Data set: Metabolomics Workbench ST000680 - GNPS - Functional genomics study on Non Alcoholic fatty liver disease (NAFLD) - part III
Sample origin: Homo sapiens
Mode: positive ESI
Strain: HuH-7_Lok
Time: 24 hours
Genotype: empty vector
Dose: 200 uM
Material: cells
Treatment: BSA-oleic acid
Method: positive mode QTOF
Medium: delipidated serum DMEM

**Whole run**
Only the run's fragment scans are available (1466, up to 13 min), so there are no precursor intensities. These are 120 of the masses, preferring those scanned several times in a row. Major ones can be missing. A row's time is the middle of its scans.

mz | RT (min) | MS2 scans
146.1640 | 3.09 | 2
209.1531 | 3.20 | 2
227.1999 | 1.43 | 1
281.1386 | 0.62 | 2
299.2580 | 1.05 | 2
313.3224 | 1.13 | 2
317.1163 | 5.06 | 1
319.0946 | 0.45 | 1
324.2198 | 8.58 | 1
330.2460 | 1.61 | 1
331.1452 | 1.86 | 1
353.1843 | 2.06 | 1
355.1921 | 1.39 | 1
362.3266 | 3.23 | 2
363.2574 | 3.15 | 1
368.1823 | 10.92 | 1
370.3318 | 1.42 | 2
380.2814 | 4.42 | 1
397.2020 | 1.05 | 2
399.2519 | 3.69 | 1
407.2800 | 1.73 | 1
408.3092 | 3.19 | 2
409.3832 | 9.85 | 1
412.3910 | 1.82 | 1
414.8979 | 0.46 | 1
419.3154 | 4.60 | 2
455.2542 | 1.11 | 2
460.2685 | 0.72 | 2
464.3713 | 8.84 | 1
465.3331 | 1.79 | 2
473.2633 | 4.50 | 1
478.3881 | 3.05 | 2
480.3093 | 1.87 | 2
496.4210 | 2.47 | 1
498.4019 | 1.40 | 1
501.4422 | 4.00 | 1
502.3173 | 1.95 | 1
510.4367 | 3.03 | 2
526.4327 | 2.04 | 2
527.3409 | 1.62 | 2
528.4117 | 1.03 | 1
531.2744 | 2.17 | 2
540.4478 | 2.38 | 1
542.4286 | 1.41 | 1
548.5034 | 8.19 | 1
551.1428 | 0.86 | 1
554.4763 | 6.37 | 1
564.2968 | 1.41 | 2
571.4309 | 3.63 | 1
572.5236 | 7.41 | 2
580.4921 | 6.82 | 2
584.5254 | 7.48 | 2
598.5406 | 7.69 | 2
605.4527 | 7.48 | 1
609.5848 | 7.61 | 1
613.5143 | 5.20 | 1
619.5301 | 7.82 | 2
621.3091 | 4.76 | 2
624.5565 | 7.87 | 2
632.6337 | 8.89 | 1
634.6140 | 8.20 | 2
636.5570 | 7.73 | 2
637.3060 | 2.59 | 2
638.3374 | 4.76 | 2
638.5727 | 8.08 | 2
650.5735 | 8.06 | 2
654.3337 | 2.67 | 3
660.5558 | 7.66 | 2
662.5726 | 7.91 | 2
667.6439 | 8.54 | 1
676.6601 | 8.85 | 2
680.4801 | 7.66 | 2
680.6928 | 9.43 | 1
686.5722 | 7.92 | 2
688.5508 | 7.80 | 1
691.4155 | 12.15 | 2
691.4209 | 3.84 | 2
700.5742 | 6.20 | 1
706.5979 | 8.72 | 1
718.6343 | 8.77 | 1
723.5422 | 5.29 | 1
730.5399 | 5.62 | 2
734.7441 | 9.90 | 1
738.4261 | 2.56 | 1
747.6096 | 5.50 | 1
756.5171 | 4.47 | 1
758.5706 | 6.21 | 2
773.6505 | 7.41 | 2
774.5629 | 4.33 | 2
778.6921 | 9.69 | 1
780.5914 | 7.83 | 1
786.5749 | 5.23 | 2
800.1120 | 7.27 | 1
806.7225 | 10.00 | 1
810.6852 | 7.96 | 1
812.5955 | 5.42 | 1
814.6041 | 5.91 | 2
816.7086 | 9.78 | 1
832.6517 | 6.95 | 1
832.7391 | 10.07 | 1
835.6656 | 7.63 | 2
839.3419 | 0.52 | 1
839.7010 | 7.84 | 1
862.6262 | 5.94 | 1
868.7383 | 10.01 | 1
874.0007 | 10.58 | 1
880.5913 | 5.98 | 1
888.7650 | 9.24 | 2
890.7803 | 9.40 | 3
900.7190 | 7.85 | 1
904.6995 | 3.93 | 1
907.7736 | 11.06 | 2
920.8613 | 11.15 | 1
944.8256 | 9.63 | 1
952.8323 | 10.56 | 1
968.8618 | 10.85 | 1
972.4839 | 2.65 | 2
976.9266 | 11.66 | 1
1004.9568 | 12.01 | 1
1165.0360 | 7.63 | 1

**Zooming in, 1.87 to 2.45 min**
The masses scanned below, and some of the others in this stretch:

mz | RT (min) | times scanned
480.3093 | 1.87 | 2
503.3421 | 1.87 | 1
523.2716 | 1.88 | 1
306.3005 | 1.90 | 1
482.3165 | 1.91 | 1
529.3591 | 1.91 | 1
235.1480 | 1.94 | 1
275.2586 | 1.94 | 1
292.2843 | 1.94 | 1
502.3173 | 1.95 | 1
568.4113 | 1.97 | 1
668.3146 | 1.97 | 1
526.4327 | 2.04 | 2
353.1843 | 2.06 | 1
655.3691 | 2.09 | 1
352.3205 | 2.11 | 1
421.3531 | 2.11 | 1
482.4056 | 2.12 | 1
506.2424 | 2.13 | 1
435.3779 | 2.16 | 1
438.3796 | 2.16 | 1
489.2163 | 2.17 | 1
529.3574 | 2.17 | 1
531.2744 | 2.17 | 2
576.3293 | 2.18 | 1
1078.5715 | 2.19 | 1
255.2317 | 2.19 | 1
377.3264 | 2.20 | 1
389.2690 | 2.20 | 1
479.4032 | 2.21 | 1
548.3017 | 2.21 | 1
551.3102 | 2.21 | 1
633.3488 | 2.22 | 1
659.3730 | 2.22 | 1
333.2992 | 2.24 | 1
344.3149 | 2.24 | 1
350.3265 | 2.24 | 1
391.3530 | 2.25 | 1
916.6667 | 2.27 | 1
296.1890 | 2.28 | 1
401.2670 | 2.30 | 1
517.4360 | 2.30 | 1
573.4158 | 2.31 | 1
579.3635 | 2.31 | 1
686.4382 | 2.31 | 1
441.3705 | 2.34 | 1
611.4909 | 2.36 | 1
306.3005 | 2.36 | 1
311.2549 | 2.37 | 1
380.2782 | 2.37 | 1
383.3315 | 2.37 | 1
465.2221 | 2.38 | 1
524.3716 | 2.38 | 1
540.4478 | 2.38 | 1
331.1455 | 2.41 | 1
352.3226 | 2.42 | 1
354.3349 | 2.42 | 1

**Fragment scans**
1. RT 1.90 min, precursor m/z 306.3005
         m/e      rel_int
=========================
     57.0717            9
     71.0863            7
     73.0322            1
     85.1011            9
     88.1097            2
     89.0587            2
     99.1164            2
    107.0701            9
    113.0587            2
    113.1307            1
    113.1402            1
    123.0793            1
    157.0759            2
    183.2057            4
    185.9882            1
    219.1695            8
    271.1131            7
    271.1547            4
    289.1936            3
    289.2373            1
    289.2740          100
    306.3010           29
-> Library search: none. No confident formula. Precursor loses NH3 to 289.2740. Fragments with one fitting formula: 107.0701 C4H11O3+, 85.1011 C6H13+, 71.0863 C5H11+.

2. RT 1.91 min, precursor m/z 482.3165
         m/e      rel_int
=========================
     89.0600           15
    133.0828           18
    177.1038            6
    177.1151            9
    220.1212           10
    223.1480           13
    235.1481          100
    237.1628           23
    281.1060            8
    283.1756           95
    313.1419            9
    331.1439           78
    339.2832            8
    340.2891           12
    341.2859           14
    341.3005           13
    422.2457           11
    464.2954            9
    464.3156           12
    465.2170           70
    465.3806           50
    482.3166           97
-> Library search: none. No confident formula. Fragments with one fitting formula: 89.0600 C4H9O2+.

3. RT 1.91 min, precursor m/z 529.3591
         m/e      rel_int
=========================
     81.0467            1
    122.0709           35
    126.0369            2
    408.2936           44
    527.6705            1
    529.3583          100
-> Ion C30H49N4O2S+, likely [M]+ of C30H49N4O2S; structure open. Confidence 0.88. Likely class: Diazines.
Annotated peaks:
122.0709: C6H8N3+
126.0369: C6H8NS+
408.2936: C24H42NO2S+
529.3583: C30H49N4O2S+ precursor
Structure candidates for C30H49N4O2S [M]+, most likely first:
CCCCCCCCC=CCCCCCCCC(=O)OCCc1sc[n+](Cc2cnc(C)nc2N)c1C (in silico): 0.14
other: 0.86

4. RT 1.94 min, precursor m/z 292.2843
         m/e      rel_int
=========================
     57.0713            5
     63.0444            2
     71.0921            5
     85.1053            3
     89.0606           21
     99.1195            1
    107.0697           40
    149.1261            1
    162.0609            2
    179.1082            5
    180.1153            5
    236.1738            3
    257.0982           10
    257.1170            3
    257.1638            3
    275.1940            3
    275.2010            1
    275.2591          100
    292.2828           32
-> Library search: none. No confident formula. Fragments with one fitting formula: 107.0697 C4H11O3+, 89.0606 C4H9O2+. Possible markers: 89.0606 (polyethylene glycol unit).

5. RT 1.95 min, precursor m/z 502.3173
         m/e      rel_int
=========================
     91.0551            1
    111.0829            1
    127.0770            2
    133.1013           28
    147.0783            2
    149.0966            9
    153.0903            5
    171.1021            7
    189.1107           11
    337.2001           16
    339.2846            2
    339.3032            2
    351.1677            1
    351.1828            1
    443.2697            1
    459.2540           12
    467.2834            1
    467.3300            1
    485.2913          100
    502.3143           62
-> Tentatively CCCc1ccc(C2OC(C(O)CO)C3OC(c4ccc(CCC)cc4)OC(CCC)C3O2)cc1 (C29H40O6, [M+NH4]+). Confidence 0.60.
Annotated peaks:
133.1013: C10H13+
149.0966: C10H13O+
153.0903: C9H13O2+
171.1021: C9H15O3+
337.2001: C19H29O5+
485.2913: C29H41O6+
502.3143: C29H44NO6+ precursor
Structure candidates for C29H40O6 [M+NH4]+, most likely first:
CCCc1ccc(C2OC(C(O)CO)C3OC(c4ccc(CCC)cc4)OC(CCC)C3O2)cc1: 0.60
other: 0.40

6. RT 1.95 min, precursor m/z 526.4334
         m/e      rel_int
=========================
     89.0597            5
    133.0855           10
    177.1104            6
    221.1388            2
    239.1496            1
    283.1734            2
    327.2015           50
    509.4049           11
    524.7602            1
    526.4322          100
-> Ion C27H60NO8+, likely [M+NH4]+ of C27H56O8; structure open. Confidence 0.92. Likely class: Organooxygen compounds.
Annotated peaks:
327.2015: C14H31O8+
509.4049: C27H57O8+
526.4322: C27H60NO8+ precursor

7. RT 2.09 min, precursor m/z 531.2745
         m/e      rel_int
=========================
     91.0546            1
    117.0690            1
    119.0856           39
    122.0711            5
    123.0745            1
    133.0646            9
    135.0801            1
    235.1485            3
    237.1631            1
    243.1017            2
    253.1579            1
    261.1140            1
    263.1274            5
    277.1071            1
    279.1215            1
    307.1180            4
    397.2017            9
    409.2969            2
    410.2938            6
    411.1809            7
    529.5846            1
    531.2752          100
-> Best ion formula, uncertain: C33H39O6+. Another ion of the same compound would help confirm this. Confidence 0.82.
Annotated peaks:
119.0856: C9H11+
133.0646: C9H9O+
235.1485: C18H19+
243.1017: C15H15O3+
263.1274: C15H19O4+
307.1180: C16H19O6+
397.2017: C24H29O5+
411.1809: C24H27O6+
531.2752: C33H39O6+ precursor

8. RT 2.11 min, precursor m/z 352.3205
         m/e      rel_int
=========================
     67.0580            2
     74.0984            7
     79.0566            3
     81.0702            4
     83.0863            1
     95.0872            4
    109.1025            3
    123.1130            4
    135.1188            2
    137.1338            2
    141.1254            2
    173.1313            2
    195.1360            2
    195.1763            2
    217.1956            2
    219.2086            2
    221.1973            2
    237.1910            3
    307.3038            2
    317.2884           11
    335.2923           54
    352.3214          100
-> Ion formula C22H42NO2+; adduct and structure open. A better scan would help confirm this.

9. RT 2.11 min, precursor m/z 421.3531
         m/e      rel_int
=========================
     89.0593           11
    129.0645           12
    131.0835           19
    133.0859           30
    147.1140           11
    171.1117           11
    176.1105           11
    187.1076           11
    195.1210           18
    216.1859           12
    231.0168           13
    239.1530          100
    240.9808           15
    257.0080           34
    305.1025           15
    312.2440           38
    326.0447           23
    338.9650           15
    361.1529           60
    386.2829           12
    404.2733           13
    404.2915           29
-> Best ion formula, uncertain: C23H49O6+. Another ion of the same compound would help confirm this.

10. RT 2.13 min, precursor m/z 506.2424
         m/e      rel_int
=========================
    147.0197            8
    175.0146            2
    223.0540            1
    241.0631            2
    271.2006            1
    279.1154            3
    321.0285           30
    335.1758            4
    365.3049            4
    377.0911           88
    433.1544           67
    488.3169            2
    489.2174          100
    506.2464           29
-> Ion C23H42NO7P2+, likely [M+NH4]+ of C23H38O7P2; structure open. Confidence 0.81.
Annotated peaks:
147.0197: C5H8O3P+
321.0285: C11H15O7P2+
377.0911: C15H23O7P2+
433.1544: C19H31O7P2+
489.2174: C23H39O7P2+
506.2464: C23H42NO7P2+ precursor
Structure candidates for C23H38O7P2 [M+NH4]+, most likely first:
CC(C)(C)c1cc(C(C)(C)C)c(OP2OCC3(CO2)COP(=O)(O)OC3)c(C(C)(C)C)c1 (in silico): 0.18
other: 0.82

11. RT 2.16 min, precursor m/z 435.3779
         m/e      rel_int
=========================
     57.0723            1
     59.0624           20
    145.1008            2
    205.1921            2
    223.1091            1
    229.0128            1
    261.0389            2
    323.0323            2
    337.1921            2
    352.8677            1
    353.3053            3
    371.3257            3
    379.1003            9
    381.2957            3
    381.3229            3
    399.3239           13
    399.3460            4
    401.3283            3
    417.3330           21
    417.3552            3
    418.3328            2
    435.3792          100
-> Best ion formula, uncertain: C23H51N2O5+. Another ion of the same compound would help confirm this.

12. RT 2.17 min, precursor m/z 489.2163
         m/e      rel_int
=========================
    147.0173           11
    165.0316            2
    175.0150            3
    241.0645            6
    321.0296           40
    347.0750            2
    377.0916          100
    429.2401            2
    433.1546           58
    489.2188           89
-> Elutes with scan 10, and together they fit one molecule, C23H38O7P2, as [M+NH4]+ there and [M+H]+ here. The ion is then C23H39O7P2+.
Annotated peaks:
321.0296: C11H15O7P2+
377.0916: C15H23O7P2+
433.1546: C19H31O7P2+
489.2188: C23H39O7P2+ precursor

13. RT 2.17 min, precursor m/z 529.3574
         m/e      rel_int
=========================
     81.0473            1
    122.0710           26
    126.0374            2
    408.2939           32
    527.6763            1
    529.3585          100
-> Ion C30H49N4O2S+, likely [M]+ of C30H49N4O2S; structure open. Confidence 0.88. Likely class: Diazines.
Annotated peaks:
122.0710: C6H8N3+
126.0374: C6H8NS+
408.2939: C24H42NO2S+
529.3585: C30H49N4O2S+ precursor
Structure candidates for C30H49N4O2S [M]+, most likely first:
CCCCCCCCC=CCCCCCCCC(=O)OCCc1sc[n+](Cc2cnc(C)nc2N)c1C (in silico): 0.14
other: 0.86

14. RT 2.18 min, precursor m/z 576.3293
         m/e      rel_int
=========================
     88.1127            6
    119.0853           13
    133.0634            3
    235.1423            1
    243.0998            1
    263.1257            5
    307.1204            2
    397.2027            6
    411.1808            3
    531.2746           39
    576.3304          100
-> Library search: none. No confident formula. Fragments with one fitting formula: 119.0853 C9H11+, 88.1127 C5H14N+.

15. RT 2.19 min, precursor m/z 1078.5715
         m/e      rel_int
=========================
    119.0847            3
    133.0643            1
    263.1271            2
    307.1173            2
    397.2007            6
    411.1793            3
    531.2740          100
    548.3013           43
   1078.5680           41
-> Best ion formula, uncertain: C66H80NO12+. Another ion of the same compound would help confirm this. Some main peaks are unassigned, so the spectrum may be mixed.

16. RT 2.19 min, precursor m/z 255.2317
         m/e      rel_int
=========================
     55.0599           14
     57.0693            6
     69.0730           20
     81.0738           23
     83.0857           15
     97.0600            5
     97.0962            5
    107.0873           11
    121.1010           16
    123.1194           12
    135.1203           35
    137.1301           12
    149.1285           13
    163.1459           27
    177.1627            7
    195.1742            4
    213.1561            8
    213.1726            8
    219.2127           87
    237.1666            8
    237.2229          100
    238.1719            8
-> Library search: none. No confident formula. Fragments with one fitting formula: 83.0857 C6H11+, 57.0693 C4H9+.

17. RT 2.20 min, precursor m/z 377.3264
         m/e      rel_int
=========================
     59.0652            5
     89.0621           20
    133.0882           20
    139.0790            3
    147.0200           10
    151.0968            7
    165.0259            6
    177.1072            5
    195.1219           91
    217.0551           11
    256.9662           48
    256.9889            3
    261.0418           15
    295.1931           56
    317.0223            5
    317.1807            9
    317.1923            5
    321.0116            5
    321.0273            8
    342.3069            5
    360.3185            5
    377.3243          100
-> Ion C21H45O5+, likely [M+H]+ of C21H44O5; structure open.

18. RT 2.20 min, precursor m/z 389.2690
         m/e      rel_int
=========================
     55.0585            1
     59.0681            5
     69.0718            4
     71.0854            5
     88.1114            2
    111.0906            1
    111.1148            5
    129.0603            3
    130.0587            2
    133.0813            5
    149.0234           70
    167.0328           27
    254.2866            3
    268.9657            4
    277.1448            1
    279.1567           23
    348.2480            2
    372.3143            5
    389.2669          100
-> Best ion formula, uncertain: C24H37O4+. Another ion of the same compound would help confirm this. Confidence 0.89.
Annotated peaks:
71.0854: C5H11+
149.0234: C8H5O3+
389.2669: C24H37O4+ precursor

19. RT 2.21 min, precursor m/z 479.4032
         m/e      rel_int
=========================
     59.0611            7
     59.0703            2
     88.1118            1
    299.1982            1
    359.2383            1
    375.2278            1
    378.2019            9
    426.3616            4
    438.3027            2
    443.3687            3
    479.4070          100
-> Best ion formula, uncertain: C25H55N2O6+. Another ion of the same compound would help confirm this.

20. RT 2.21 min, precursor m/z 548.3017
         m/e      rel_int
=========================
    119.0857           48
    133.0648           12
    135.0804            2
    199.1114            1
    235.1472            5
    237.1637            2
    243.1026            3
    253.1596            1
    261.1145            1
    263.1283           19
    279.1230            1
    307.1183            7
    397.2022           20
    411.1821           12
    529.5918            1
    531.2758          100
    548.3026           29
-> Ion C33H42NO6+, likely [M+NH4]+ of C33H38O6; structure open. Confidence 0.90.
Annotated peaks:
119.0857: C9H11+
133.0648: C9H9O+
235.1472: C18H19+
263.1283: C15H19O4+
307.1183: C16H19O6+
397.2022: C24H29O5+
411.1821: C24H27O6+
531.2758: C33H39O6+
548.3026: C33H42NO6+ precursor

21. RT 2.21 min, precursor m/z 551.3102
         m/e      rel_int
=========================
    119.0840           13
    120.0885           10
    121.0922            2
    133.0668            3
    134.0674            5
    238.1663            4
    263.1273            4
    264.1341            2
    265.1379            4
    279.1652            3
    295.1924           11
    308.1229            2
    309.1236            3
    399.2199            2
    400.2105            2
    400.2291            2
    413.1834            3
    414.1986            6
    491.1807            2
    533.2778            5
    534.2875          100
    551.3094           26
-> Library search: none. No confident formula.

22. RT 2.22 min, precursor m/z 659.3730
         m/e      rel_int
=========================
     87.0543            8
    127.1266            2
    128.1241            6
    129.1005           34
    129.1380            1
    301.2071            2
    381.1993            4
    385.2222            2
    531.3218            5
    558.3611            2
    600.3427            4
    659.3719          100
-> Formula C38H43FN10 ([M+H]+), rings plus double bonds: 22. No structure assigned.
Annotated peaks:
301.2071: C19H26FN2+
381.1993: C28H26F+
531.3218: C34H39N6+
600.3427: C35H40N10+•
659.3719: C38H44FN10+ precursor

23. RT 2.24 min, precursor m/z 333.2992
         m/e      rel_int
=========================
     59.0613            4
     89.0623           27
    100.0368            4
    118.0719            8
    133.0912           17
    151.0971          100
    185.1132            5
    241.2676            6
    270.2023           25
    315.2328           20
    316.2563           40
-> Ion formula C19H41O4+; adduct and structure open. A better scan would help confirm this.

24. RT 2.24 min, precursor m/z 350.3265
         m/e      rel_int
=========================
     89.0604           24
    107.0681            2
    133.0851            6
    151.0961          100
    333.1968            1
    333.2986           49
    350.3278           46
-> Tentatively 2-[2-(2-tridecoxyethoxy)ethoxy]ethanol, CCCCCCCCCCCCCOCCOCCOCCO or a related isomer (C19H40O4, [M+NH4]+). Confidence 0.51. Likely class: Organooxygen compounds.
Annotated peaks:
151.0961: C6H15O4+
333.2986: C19H41O4+
350.3278: C19H44NO4+ precursor

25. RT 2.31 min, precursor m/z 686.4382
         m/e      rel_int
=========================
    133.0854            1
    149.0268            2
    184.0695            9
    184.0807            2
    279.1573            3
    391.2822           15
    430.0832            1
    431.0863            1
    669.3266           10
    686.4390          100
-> Best ion formula, uncertain: C36H65NO9P+.

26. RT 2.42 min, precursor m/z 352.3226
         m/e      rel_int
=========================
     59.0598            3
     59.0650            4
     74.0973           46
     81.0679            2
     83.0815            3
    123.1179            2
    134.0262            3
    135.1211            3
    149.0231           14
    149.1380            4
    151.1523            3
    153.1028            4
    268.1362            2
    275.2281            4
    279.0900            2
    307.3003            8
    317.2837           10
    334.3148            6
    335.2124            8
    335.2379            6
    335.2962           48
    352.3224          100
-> Best ion formula, uncertain: C22H42NO2+. Confidence 0.52.
Annotated peaks:
74.0973: C4H12N+
307.3003: C21H39O+
317.2837: C22H37O+
335.2962: C22H39O2+
352.3224: C22H42NO2+ precursor

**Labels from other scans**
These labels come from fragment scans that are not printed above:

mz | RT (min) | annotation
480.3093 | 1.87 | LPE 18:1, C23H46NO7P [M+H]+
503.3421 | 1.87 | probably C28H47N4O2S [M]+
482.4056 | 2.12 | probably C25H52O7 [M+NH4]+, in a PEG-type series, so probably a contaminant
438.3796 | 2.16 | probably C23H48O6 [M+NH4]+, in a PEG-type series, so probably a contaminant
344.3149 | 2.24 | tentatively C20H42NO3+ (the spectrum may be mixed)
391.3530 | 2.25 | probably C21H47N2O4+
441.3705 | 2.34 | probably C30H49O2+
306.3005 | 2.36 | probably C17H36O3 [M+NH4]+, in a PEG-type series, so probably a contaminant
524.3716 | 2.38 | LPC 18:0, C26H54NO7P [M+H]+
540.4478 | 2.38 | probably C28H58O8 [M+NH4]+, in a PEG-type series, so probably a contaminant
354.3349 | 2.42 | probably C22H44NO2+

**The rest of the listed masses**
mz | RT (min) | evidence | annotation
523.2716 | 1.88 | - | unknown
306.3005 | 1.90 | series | probably a PEG-type polymer or detergent, in a series with steps of C2H4O
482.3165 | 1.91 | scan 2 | unknown
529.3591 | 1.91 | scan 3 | probably C30H49N4O2S [M]+
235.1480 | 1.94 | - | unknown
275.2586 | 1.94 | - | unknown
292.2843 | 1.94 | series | probably a PEG-type polymer or detergent, in a series with steps of C2H4O
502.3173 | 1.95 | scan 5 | tentatively CCCc1ccc(C2OC(C(O)CO)C3OC(c4ccc(CCC)cc4)OC(CCC)C3O2)cc1, C29H40O6 [M+NH4]+
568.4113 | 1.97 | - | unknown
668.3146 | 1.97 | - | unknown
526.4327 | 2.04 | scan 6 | probably C27H56O8 [M+NH4]+, in a PEG-type series, so probably a contaminant
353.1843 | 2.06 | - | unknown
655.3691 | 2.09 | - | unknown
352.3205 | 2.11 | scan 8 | probably C22H42NO2+
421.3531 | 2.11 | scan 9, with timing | probably [M+H]+ of the molecule that gives 438.3796 (C23H48O6), in a PEG-type series, so probably a contaminant
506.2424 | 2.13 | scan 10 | probably C23H38O7P2 [M+NH4]+
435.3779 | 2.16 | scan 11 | tentatively C23H51N2O5+
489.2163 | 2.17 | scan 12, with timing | probably [M+H]+ of the molecule that gives 506.2424 (C23H38O7P2)
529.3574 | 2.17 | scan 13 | probably C30H49N4O2S [M]+
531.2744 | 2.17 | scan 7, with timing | probably [M+H]+ of the molecule that gives 548.3017 (C33H38O6)
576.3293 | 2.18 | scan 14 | unknown
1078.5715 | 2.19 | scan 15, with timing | probably [2M+NH4]+ of the molecule that gives 548.3017 (C33H38O6)
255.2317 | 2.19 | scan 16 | unknown
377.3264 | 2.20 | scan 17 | probably C21H44O5 [M+H]+
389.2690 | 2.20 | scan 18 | tentatively C24H37O4+
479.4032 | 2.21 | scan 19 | tentatively C25H55N2O6+
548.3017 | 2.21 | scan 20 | probably C33H38O6 [M+NH4]+
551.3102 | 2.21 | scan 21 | unknown
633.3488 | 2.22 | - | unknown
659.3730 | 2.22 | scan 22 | probably C38H43FN10 [M+H]+
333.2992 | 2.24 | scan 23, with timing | probably [M+H]+ of the molecule that gives 350.3265 (tentatively 2-[2-(2-tridecoxyethoxy)ethoxy]ethanol or an isomer), usually a lab contaminant
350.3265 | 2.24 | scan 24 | tentatively 2-[2-(2-tridecoxyethoxy)ethoxy]ethanol or an isomer, C19H40O4 [M+NH4]+, usually a lab contaminant
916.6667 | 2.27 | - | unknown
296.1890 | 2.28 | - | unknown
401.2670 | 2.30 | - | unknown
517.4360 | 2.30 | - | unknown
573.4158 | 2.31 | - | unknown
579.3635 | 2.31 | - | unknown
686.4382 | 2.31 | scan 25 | tentatively C36H65NO9P+
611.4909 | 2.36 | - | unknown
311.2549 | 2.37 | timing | probably [M+Na]+ of the molecule that gives 306.3005 (C17H36O3), in a PEG-type series, so probably a contaminant
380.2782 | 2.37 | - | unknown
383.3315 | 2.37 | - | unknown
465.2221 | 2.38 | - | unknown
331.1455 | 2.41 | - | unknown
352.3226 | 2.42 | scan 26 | tentatively C22H42NO2+

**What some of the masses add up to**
- At 2.13 min, 2 masses probably come from one molecule, C23H38O7P2: 506.2424 [M+NH4]+ and 489.2163 [M+H]+.
- At 2.16 min, 2 masses probably come from one molecule, C23H48O6, in a PEG-type series, so probably a contaminant: 438.3796 [M+NH4]+ and 421.3531 [M+H]+.
- At 2.21 min, 3 masses probably come from one molecule, C33H38O6: 548.3017 [M+NH4]+, 531.2744 [M+H]+ and 1078.5715 [2M+NH4]+.
- At 2.24 min, 2 masses probably come from one molecule, tentatively 2-[2-(2-tridecoxyethoxy)ethoxy]ethanol or an isomer (C19H40O4), usually a lab contaminant: 350.3265 [M+NH4]+ and 333.2992 [M+H]+.
- At 2.36 min, 2 masses probably come from one molecule, C17H36O3, in a PEG-type series, so probably a contaminant: 306.3005 [M+NH4]+ and 311.2549 [M+Na]+.